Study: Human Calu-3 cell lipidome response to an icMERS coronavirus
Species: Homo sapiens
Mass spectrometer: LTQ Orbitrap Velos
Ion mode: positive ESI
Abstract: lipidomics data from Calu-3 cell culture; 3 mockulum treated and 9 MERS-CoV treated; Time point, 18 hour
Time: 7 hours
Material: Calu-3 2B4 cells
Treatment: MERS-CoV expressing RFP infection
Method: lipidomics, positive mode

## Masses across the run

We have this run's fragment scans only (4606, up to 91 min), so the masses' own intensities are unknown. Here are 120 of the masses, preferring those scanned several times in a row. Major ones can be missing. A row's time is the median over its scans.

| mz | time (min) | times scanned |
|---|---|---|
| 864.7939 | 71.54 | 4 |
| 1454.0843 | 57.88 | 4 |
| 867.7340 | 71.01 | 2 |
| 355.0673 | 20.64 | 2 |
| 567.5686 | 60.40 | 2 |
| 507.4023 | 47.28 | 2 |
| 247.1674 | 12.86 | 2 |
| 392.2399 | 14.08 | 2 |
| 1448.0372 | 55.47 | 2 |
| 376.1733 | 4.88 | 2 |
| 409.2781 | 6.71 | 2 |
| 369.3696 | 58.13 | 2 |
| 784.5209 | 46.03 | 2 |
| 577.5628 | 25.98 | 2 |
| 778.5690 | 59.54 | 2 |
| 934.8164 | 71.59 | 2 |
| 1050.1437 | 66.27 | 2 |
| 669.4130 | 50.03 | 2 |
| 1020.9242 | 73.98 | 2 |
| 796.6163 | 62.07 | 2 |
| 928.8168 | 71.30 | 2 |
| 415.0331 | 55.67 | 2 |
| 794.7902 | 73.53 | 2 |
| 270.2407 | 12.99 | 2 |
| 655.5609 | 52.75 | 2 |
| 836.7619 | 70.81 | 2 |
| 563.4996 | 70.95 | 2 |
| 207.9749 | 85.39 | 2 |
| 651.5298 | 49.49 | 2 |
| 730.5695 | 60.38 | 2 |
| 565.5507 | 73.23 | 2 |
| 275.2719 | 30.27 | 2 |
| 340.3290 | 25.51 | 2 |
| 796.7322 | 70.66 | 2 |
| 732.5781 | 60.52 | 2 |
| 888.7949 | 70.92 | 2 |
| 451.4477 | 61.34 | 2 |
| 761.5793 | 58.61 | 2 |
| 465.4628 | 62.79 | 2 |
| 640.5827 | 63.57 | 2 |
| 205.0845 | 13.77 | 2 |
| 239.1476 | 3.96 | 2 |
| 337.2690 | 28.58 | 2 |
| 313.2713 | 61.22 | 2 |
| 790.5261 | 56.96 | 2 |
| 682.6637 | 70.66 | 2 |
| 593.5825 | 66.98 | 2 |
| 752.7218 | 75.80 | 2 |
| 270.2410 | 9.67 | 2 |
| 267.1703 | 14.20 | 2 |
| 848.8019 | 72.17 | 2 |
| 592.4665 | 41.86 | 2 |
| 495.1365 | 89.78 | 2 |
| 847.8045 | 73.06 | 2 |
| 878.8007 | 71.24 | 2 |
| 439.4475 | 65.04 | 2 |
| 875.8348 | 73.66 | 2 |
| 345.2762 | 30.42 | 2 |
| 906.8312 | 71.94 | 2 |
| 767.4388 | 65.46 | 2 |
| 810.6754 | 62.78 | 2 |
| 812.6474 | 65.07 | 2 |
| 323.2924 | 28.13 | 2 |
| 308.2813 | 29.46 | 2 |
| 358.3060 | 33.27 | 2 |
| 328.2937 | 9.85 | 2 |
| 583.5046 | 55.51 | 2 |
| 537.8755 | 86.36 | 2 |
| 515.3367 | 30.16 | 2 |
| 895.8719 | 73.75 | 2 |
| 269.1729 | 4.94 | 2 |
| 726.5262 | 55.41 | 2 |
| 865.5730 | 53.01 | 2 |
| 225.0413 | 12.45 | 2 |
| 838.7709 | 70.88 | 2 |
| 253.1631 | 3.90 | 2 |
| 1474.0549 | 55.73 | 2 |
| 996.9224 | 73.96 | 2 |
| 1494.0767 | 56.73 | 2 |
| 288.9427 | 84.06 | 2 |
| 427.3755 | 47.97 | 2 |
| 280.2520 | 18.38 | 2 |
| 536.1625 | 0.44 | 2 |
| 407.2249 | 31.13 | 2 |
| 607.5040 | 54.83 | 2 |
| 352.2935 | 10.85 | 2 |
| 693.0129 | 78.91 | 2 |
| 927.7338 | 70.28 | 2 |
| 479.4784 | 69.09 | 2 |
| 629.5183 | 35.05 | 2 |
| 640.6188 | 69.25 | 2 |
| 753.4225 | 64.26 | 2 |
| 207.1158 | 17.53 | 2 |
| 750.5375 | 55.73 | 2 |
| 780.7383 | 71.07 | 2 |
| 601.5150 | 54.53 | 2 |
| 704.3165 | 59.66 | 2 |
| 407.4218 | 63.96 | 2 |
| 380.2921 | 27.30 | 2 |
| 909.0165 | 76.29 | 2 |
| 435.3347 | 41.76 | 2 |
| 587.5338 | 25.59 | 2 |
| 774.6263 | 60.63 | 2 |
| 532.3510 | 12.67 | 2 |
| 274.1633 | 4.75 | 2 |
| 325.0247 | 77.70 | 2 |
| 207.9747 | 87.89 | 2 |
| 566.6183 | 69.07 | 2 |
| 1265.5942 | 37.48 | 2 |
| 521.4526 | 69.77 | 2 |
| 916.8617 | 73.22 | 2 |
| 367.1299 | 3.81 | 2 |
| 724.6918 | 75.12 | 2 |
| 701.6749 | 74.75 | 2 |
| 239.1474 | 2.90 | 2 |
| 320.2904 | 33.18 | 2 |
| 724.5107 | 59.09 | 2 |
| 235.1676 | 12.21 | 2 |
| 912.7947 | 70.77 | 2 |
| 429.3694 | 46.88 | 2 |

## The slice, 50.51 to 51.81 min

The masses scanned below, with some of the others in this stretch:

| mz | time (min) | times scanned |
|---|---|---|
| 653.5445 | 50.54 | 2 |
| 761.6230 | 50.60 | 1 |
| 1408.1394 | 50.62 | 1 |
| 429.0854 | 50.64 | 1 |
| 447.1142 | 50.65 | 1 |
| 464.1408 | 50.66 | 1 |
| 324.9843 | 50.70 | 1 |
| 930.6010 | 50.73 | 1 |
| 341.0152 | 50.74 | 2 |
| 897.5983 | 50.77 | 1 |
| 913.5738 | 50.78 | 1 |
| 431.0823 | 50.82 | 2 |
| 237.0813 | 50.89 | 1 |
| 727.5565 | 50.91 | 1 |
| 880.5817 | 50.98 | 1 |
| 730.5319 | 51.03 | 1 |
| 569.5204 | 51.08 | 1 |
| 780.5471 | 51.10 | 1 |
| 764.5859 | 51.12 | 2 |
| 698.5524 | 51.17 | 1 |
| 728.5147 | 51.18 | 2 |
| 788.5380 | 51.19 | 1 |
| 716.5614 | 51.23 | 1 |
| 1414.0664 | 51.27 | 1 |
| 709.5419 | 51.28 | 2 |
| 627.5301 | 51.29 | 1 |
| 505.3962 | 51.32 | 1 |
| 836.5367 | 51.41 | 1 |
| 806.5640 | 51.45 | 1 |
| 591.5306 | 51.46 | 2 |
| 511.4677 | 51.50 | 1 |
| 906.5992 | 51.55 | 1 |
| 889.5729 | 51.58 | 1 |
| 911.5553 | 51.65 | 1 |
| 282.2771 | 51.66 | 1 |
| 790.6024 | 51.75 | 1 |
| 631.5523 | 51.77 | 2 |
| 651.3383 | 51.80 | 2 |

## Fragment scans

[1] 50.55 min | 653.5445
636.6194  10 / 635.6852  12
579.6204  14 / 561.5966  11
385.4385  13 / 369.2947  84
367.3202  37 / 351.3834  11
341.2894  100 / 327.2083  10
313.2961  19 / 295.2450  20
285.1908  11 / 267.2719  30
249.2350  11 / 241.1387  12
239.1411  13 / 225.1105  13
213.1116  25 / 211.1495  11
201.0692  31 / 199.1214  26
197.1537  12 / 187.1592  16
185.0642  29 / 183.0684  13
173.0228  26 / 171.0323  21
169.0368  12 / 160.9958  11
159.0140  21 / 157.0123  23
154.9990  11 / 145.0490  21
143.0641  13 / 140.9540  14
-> The ion is C43H73O4+. A better scan would help confirm this. Much of the strong signal is not assigned to this ion.

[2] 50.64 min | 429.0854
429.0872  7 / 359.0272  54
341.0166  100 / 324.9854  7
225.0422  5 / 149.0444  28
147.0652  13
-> Reads as siloxane background ion. Confidence 0.95.

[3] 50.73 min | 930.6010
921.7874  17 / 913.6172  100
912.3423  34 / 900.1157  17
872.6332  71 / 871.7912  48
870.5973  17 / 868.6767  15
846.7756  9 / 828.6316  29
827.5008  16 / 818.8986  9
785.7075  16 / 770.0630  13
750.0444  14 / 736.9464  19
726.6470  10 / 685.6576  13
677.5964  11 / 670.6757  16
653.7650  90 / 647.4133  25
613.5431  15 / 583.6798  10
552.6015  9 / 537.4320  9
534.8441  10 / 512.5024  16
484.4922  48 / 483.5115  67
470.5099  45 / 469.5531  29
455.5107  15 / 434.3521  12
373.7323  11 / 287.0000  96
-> Tentative composition C49H89NO13P+. Much of the strong signal is not assigned to this ion.

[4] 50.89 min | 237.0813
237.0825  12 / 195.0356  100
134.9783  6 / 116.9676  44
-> Reads as inorganic or metal-containing ion. Confidence 0.93.

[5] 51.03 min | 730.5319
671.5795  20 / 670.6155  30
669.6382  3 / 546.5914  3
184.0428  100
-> Tentative composition C40H77NO8P+. Confidence 0.78.

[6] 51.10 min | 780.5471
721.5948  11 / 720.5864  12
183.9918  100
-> Tentative composition C44H79NO8P+. A better scan would help confirm this. Confidence 0.70.
Assigned peaks:
183.9918 C7H5O4P+•

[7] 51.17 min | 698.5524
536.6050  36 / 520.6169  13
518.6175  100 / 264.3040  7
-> The ion is C40H76NO8+. A better scan would help confirm this. Much of the strong signal is not assigned to this ion.

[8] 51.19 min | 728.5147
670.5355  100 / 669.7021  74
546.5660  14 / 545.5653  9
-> The ion is C38H76NNaO8P+. A better scan would help confirm this.

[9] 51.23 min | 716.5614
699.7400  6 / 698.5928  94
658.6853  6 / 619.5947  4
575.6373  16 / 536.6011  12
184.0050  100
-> Tentative composition C40H78NO9+. A better scan would help confirm this. Much of the strong signal is not assigned to this ion.

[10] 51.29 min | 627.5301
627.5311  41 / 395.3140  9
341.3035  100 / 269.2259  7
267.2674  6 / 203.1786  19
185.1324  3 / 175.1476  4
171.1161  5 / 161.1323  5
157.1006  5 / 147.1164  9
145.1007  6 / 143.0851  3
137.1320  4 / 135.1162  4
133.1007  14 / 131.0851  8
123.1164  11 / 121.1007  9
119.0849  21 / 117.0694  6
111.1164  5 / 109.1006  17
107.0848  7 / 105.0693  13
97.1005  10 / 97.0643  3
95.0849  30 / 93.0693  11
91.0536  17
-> Tentative composition C41H71O4+.
Assigned peaks:
91.0536 C7H7+
93.0693 C7H9+
95.0849 C7H11+
97.1005 C7H13+
105.0693 C8H9+
107.0848 C8H11+
109.1006 C8H13+
111.1164 C8H15+
117.0694 C9H9+
119.0849 C9H11+
121.1007 C9H13+
123.1164 C9H15+
131.0851 C10H11+
133.1007 C10H13+
135.1162 C10H15+
137.1320 C10H17+
145.1007 C11H13+
147.1164 C11H15+
157.1006 C12H13+
161.1323 C12H17+
171.1161 C13H15+
175.1476 C13H19+
203.1786 C15H23+
267.2674 C18H35O+
269.2259 C20H29+
341.3035 C21H41O3+
395.3140 C24H43O4+
627.5311 C41H71O4+ (precursor)

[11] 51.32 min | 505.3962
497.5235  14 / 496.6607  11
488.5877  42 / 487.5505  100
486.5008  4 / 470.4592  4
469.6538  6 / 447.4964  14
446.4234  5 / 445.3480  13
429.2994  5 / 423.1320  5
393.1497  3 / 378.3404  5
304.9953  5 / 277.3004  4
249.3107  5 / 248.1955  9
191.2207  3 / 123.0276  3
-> The ion is C30H53N2O4+. A better scan would help confirm this.

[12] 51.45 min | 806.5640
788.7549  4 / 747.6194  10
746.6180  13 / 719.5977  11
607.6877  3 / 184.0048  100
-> Tentative composition C46H81NO8P+. Much of the strong signal is not assigned to this ion.

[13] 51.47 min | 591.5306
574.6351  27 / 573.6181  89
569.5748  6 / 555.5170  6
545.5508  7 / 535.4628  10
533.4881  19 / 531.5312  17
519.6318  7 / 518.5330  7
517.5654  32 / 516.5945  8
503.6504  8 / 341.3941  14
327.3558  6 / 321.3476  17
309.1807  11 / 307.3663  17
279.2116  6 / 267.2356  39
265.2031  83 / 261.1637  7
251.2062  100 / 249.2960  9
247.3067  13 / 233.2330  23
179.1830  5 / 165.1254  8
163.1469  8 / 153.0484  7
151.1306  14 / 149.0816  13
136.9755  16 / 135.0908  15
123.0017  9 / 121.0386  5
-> The ion is C38H71O4+. A better scan would help confirm this.

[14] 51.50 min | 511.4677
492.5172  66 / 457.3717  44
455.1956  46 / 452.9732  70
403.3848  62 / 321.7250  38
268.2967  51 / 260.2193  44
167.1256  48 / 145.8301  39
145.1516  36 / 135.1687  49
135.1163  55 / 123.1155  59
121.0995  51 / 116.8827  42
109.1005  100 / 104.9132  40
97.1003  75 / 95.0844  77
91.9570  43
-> Tentative composition C32H63O4+.

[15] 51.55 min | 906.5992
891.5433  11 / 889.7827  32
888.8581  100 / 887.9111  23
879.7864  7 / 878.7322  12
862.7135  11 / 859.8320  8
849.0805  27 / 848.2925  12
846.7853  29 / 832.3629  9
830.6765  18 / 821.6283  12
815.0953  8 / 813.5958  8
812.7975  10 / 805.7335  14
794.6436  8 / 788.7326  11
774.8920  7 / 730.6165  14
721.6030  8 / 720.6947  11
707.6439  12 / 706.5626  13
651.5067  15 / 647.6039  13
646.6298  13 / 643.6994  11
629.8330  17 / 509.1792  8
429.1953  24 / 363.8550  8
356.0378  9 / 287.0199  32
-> Tentative composition C47H89NO13P+. A better scan would help confirm this. Much of the strong signal is not assigned to this ion.

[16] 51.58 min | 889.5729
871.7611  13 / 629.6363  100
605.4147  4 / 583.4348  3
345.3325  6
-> The ion is C47H86O13P+. A better scan would help confirm this. Much of the strong signal is not assigned to this ion.

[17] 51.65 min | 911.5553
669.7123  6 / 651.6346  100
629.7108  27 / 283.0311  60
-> Tentative composition C47H85NaO13P+. A better scan would help confirm this.

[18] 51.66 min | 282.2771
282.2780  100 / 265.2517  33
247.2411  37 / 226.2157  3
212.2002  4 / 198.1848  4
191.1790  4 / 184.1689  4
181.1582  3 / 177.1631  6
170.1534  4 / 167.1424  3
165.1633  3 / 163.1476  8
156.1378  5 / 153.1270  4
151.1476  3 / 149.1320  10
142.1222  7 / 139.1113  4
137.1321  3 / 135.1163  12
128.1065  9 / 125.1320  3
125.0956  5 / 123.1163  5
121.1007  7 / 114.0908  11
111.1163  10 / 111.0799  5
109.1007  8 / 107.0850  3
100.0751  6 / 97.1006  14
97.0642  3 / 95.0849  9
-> A weak lead: FA 18:1 amide, C18H35NO, [M+H]+. Confidence 0.61.
Assigned peaks:
95.0849 C7H11+
97.0642 C6H9O+
97.1006 C7H13+
100.0751 C5H10NO+
107.0850 C8H11+
109.1007 C8H13+
111.0799 C7H11O+
111.1163 C8H15+
114.0908 C6H12NO+
121.1007 C9H13+
123.1163 C9H15+
125.0956 C8H13O+
125.1320 C9H17+
128.1065 C7H14NO+
135.1163 C10H15+
137.1321 C10H17+
139.1113 C9H15O+
142.1222 C8H16NO+
149.1320 C11H17+
151.1476 C11H19+
153.1270 C10H17O+
156.1378 C9H18NO+
165.1633 C12H21+
167.1424 C11H19O+
170.1534 C10H20NO+
181.1582 C12H21O+
184.1689 C11H22NO+ loss of C7H14
198.1848 C12H24NO+ loss of C6H12
212.2002 C13H26NO+ loss of C5H10
226.2157 C14H28NO+ loss of C4H8
247.2411 C18H31+ loss of H2O + NH3
265.2517 C18H33O+ loss of NH3
282.2780 C18H36NO+ (precursor)

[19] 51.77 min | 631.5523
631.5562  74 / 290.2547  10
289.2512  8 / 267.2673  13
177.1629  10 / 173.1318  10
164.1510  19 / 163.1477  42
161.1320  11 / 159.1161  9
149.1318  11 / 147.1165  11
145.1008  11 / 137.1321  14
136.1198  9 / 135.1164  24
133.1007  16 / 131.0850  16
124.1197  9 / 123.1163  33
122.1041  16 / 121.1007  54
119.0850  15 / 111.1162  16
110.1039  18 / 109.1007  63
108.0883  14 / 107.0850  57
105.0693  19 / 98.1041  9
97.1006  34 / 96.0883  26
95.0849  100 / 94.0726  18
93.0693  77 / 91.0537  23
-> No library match. Candidate ion formulas, none certain: C43H71N2O+ 0.27. Low-mass fragments fit 173.1318 C13H17+, 163.1477 C12H19+, 161.1320 C12H17+, 159.1161 C12H15+, 149.1318 C11H17+, 147.1165 C11H15+, 145.1008 C11H13+, 137.1321 C10H17+, 135.1164 C10H15+, 133.1007 C10H13+, 131.0850 C10H11+, 123.1163 C9H15+, 121.1007 C9H13+, 119.0850 C9H11+, 111.1162 C8H15+, 109.1007 C8H13+, 107.0850 C8H11+, 105.0693 C8H9+, 97.1006 C7H13+, 95.0849 C7H11+, 93.0693 C7H9+, 91.0537 C7H7+. Often a marker: 91.0537 (benzyl or tropylium); isomers are possible.

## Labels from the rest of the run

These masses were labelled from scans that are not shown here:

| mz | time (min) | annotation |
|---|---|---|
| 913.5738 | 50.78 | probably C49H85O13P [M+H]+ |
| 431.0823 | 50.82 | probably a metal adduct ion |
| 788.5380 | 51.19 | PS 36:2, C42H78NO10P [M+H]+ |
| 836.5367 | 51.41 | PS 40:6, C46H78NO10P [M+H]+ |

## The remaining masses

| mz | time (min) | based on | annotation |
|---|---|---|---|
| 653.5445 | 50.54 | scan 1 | probably C43H73O4+ (the spectrum may be mixed) |
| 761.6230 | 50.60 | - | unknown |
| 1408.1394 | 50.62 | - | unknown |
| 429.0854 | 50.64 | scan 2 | probably a siloxane background ion |
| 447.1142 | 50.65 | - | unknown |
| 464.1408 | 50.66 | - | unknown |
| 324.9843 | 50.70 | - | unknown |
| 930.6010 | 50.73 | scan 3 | tentatively C49H89NO13P+ (the spectrum may be mixed) |
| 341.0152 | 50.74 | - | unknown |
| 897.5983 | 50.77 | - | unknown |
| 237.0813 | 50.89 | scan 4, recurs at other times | probably an inorganic or metal-containing ion (perhaps background, or a peak's tail) |
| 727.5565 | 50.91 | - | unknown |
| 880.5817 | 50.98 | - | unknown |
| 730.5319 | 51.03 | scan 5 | tentatively C40H77NO8P+ |
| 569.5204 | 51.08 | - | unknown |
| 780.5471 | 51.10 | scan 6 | tentatively C44H79NO8P+ |
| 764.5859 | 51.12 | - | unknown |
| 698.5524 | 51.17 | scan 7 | probably C40H76NO8+ (the spectrum may be mixed) |
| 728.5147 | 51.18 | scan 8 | probably C38H76NNaO8P+ |
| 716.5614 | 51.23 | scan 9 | tentatively C40H78NO9+ (the spectrum may be mixed) |
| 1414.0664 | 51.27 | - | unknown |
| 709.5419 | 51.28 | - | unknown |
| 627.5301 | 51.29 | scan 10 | tentatively C41H71O4+ |
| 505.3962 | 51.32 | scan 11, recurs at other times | probably C30H53N2O4+ (perhaps background, or a peak's tail) |
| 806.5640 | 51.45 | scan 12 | tentatively C46H81NO8P+ (the spectrum may be mixed) |
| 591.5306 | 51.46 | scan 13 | probably C38H71O4+ |
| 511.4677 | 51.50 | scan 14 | tentatively C32H63O4+ |
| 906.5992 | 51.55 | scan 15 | tentatively C47H89NO13P+ (the spectrum may be mixed) |
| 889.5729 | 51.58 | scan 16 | probably C47H86O13P+ (the spectrum may be mixed) |
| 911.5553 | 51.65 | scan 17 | tentatively C47H85NaO13P+ |
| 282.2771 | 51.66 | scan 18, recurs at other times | tentatively FA 18:1 amide, C18H35NO [M+H]+, usually a lab contaminant (perhaps background, or a peak's tail) |
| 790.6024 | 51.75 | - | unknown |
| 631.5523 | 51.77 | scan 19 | unknown |
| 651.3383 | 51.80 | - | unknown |